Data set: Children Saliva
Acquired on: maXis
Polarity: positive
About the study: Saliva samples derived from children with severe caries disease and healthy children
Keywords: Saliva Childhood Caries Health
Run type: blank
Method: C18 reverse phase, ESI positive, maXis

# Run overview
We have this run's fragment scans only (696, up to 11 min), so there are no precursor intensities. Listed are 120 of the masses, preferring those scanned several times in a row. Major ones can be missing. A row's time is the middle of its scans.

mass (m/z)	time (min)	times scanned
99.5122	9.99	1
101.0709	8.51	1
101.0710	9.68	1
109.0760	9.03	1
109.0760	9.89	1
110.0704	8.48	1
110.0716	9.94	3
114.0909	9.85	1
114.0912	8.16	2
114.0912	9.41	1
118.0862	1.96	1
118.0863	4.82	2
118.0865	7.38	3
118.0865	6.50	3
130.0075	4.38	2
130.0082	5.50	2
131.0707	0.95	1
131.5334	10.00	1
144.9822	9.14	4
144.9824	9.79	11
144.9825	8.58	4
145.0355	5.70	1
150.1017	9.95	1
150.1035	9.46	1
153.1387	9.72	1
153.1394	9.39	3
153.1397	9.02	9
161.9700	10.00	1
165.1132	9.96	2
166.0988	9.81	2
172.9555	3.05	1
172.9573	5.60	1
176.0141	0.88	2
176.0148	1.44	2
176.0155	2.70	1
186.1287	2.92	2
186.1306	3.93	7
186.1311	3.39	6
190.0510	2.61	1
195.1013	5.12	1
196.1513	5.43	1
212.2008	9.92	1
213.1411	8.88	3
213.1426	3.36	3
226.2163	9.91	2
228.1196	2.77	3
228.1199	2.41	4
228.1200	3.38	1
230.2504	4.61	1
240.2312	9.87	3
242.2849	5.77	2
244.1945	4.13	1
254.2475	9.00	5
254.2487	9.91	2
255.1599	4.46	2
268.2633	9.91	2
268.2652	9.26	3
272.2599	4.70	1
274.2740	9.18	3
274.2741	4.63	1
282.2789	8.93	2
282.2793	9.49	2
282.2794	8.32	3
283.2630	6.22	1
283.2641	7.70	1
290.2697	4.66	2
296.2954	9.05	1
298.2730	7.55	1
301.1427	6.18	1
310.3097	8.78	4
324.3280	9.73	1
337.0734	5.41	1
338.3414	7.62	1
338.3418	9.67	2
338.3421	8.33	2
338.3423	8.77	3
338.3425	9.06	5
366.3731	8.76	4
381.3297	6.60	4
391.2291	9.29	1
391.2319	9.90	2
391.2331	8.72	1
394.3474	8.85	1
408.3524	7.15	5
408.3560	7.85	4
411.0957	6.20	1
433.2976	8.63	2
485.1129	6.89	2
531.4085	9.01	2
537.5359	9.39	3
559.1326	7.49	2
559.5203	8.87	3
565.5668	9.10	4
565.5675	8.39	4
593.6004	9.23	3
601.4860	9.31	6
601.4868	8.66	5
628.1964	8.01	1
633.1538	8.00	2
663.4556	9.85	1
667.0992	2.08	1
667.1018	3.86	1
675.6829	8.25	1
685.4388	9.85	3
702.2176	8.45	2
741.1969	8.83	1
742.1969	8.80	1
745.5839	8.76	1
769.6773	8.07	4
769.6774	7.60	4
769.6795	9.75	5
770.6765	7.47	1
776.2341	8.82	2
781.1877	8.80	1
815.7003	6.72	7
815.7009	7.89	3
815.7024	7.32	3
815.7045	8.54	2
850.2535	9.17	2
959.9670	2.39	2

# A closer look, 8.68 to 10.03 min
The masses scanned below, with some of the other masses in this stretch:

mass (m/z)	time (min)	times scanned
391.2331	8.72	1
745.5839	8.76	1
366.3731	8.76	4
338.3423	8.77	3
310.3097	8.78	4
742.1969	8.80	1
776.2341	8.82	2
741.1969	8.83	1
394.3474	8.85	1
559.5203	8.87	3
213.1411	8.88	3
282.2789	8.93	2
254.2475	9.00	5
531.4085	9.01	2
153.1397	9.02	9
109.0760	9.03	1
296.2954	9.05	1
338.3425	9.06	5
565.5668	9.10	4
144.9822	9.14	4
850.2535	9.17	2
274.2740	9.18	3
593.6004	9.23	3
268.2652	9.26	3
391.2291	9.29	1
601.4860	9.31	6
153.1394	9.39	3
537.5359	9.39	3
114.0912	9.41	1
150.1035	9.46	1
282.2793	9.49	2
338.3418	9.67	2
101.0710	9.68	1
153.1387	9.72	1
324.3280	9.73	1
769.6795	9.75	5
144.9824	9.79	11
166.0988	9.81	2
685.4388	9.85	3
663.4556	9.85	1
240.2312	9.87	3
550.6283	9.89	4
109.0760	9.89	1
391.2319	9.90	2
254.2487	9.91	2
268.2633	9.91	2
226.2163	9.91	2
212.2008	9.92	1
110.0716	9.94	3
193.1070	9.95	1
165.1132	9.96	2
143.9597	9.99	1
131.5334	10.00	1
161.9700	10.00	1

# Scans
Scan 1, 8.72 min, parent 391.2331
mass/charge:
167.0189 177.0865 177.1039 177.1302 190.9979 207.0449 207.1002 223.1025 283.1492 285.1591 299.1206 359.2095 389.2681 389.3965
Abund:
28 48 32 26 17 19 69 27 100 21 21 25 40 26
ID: Tentatively Hexa(methoxymethyl)melamine, COCN(COC)c1nc(N(COC)COC)nc(N(COC)COC)n1 (C15H30N6O6, [M+H]+). A better scan would help confirm this. Confidence 0.69.
Peaks: 223.1025 C6H15N4O5+; 177.0865 C6H13N2O4+; 167.0189 C5H3N4O3+
Candidates for C15H30N6O6 [M+H]+, with the chance of each: Hexa(methoxymethyl)melamine, COCN(COC)c1nc(N(COC)COC)nc(N(COC)COC)n1, p=69%; COCN(Cc1nc(N(COC)COC)nc(N(COC)COC)n1)OC, p=3%; something else, p=28%

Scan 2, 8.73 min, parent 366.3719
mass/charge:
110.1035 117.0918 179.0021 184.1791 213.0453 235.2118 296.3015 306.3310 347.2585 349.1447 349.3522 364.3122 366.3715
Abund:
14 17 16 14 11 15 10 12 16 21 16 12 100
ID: Tentative composition C24H48NO+. A better scan would help confirm this. Some main peaks are unassigned, so the spectrum may be mixed.

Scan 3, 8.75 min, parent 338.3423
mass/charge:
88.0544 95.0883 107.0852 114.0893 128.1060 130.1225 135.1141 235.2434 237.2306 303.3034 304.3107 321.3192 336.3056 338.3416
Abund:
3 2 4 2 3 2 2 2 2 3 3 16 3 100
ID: Tentative composition C22H44NO+.

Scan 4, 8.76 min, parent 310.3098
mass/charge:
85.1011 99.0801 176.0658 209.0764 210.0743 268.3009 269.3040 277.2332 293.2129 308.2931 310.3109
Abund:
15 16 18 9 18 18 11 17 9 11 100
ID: Tentative composition C20H40NO+. Possibly formed in the source.

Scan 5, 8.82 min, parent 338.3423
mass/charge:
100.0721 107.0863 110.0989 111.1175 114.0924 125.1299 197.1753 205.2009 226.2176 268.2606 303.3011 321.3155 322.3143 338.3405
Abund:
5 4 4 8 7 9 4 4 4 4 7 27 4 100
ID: Probably FA 22:1 amide, C22H43NO, as [M+H]+.

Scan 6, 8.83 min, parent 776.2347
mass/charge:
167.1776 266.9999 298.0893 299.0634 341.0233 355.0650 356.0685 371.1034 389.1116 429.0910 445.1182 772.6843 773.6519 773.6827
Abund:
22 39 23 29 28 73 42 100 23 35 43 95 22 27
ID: Likely siloxane background ion. A better scan would help confirm this. Confidence 0.93.

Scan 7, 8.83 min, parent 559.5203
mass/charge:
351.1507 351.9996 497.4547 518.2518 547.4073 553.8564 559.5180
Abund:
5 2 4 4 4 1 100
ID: Ion formula C34H68N2NaO2+; adduct and structure open. Another ion of the same compound would help confirm this.

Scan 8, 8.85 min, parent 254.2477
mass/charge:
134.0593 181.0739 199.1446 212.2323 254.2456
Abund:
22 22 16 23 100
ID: Tentative composition C16H32NO+. A better scan would help confirm this.

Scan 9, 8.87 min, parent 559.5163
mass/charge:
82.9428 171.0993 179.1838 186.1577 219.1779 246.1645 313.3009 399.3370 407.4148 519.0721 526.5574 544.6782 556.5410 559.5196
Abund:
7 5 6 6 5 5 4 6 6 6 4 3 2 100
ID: Ion formula C34H68N2NaO2+; adduct and structure open. Another ion of the same compound would help confirm this.

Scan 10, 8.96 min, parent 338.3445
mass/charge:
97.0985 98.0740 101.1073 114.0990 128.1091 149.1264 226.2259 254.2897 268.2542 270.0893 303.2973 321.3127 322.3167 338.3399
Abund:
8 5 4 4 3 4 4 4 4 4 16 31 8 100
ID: Ion formula C22H44NO+; adduct and structure open. A better scan would help confirm this.

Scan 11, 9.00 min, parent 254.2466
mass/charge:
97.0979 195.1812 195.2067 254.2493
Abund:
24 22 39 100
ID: Tentative composition C16H32NO+. A better scan would help confirm this.

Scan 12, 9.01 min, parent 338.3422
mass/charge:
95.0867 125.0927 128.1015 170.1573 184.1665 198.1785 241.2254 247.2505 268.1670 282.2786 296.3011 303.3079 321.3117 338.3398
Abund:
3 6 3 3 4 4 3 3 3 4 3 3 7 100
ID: Tentative composition C22H44NO+.

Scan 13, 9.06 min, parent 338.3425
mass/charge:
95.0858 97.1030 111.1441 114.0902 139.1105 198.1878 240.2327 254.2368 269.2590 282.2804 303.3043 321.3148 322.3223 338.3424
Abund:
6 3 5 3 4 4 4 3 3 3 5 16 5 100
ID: Probably FA 22:1 amide, C22H43NO, as [M+H]+.

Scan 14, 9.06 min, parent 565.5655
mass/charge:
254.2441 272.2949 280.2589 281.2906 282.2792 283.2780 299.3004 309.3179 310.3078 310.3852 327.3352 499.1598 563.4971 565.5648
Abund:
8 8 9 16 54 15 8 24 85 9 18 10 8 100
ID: Ion formula C36H73N2O2+; adduct and structure open. A better scan would help confirm this.

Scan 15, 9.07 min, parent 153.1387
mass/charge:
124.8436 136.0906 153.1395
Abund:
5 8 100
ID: Tentative composition C9H17N2+. A better scan would help confirm this.

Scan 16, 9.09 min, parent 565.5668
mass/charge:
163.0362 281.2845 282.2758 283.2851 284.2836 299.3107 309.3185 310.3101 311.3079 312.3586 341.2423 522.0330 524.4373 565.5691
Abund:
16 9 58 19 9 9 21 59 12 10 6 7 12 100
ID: Ion formula C36H73N2O2+; adduct and structure open. A better scan would help confirm this.

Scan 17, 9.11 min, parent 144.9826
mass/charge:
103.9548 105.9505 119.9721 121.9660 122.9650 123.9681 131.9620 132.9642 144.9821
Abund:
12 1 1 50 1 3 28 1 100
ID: Likely inorganic or metal-containing ion. Confidence 0.80.

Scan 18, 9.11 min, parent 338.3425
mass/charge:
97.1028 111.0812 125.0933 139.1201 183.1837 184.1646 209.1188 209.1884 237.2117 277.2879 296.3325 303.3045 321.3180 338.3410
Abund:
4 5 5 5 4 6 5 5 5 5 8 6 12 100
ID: Ion formula C22H44NO+; adduct and structure open. A better scan would help confirm this.

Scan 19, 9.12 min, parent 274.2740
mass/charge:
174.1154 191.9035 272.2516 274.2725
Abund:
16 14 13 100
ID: Tentative composition C16H36NO2+.

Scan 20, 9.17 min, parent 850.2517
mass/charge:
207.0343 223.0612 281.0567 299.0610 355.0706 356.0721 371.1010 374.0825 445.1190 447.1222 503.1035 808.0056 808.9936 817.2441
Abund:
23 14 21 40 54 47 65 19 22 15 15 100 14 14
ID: Likely siloxane background ion. A better scan would help confirm this. Confidence 0.93.

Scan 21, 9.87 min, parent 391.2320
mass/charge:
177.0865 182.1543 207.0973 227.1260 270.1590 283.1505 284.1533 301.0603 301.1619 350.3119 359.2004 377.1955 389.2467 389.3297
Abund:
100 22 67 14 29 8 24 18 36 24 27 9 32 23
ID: Likely Hexa(methoxymethyl)melamine, COCN(COC)c1nc(N(COC)COC)nc(N(COC)COC)n1 (C15H30N6O6, [M+H]+). Confidence 0.86. Likely class: Organonitrogen compounds.
Peaks: 301.1619 C11H21N6O4+ (loss of C4H10O2); 182.1543 C11H20NO+; 177.0865 C6H13N2O4+
Candidates for C15H30N6O6 [M+H]+, with the chance of each: Hexa(methoxymethyl)melamine, COCN(COC)c1nc(N(COC)COC)nc(N(COC)COC)n1, p=86%; something else, p=14%

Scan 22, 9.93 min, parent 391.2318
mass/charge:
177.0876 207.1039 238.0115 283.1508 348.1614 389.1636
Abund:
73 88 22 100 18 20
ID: [M+H]+ of C15H30N6O6: Hexa(methoxymethyl)melamine, COCN(COC)c1nc(N(COC)COC)nc(N(COC)COC)n1, or an isomer much like it. Confidence 0.91.
Peaks: 283.1508 C13H21N3O4+•
Candidates for C15H30N6O6 [M+H]+, with the chance of each: Hexa(methoxymethyl)melamine, COCN(COC)c1nc(N(COC)COC)nc(N(COC)COC)n1, p=46%; something else, p=54%

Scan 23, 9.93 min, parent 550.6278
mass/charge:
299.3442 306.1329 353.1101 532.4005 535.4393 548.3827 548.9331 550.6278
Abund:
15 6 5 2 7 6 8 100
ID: Tentative composition C38H80N+.

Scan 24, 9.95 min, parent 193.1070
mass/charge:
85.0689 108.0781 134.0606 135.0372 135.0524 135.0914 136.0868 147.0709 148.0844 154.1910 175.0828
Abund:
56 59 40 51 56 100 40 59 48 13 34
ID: Mass differences fit CH3NO to 148.0844. Low-mass fragments fit 135.0914 C8H11N2+.

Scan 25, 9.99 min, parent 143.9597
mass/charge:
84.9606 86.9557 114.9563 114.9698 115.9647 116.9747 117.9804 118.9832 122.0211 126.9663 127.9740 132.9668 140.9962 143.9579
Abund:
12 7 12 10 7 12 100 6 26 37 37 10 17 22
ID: Likely inorganic or metal-containing ion. Confidence 0.80.

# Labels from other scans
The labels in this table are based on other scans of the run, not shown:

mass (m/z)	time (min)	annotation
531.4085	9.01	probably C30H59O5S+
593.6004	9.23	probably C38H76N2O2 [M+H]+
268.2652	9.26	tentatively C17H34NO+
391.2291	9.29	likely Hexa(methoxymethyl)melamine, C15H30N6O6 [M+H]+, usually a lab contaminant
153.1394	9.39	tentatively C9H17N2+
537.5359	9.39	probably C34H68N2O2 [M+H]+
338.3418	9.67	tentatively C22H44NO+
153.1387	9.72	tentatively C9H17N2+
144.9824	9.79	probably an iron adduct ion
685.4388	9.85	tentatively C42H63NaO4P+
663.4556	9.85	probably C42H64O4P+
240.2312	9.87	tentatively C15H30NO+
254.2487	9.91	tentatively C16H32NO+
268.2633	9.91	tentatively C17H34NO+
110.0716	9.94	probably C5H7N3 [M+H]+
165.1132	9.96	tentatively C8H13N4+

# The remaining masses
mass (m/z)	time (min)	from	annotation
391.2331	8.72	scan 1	tentatively Hexa(methoxymethyl)melamine, C15H30N6O6 [M+H]+, usually a lab contaminant
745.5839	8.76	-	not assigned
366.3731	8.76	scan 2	tentatively C24H48NO+ (the spectrum may be mixed)
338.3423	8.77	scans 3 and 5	likely FA 22:1 amide, C22H43NO [M+H]+, usually a lab contaminant
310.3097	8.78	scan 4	tentatively C20H40NO+
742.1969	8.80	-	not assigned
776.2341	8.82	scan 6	probably a siloxane background ion
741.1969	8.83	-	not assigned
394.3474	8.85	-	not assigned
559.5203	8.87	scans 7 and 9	probably C34H68N2NaO2+
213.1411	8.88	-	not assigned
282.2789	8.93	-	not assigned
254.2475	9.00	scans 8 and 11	tentatively C16H32NO+
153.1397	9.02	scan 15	tentatively C9H17N2+
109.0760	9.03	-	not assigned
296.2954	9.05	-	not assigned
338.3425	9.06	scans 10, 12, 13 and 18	likely FA 22:1 amide, C22H43NO [M+H]+, usually a lab contaminant
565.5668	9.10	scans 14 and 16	probably C36H73N2O2+
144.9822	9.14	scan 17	probably an inorganic or metal-containing ion
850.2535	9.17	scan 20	probably a siloxane background ion
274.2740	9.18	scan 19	tentatively C16H36NO2+
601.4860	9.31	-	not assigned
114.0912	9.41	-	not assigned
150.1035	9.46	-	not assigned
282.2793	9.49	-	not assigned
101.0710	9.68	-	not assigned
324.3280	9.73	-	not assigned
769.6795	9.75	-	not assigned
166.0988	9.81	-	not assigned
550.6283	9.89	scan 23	tentatively C38H80N+
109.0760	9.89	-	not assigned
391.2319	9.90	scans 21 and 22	likely Hexa(methoxymethyl)melamine, C15H30N6O6 [M+H]+, usually a lab contaminant
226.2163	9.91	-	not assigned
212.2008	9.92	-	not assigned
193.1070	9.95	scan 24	not assigned
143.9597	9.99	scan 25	probably an inorganic or metal-containing ion
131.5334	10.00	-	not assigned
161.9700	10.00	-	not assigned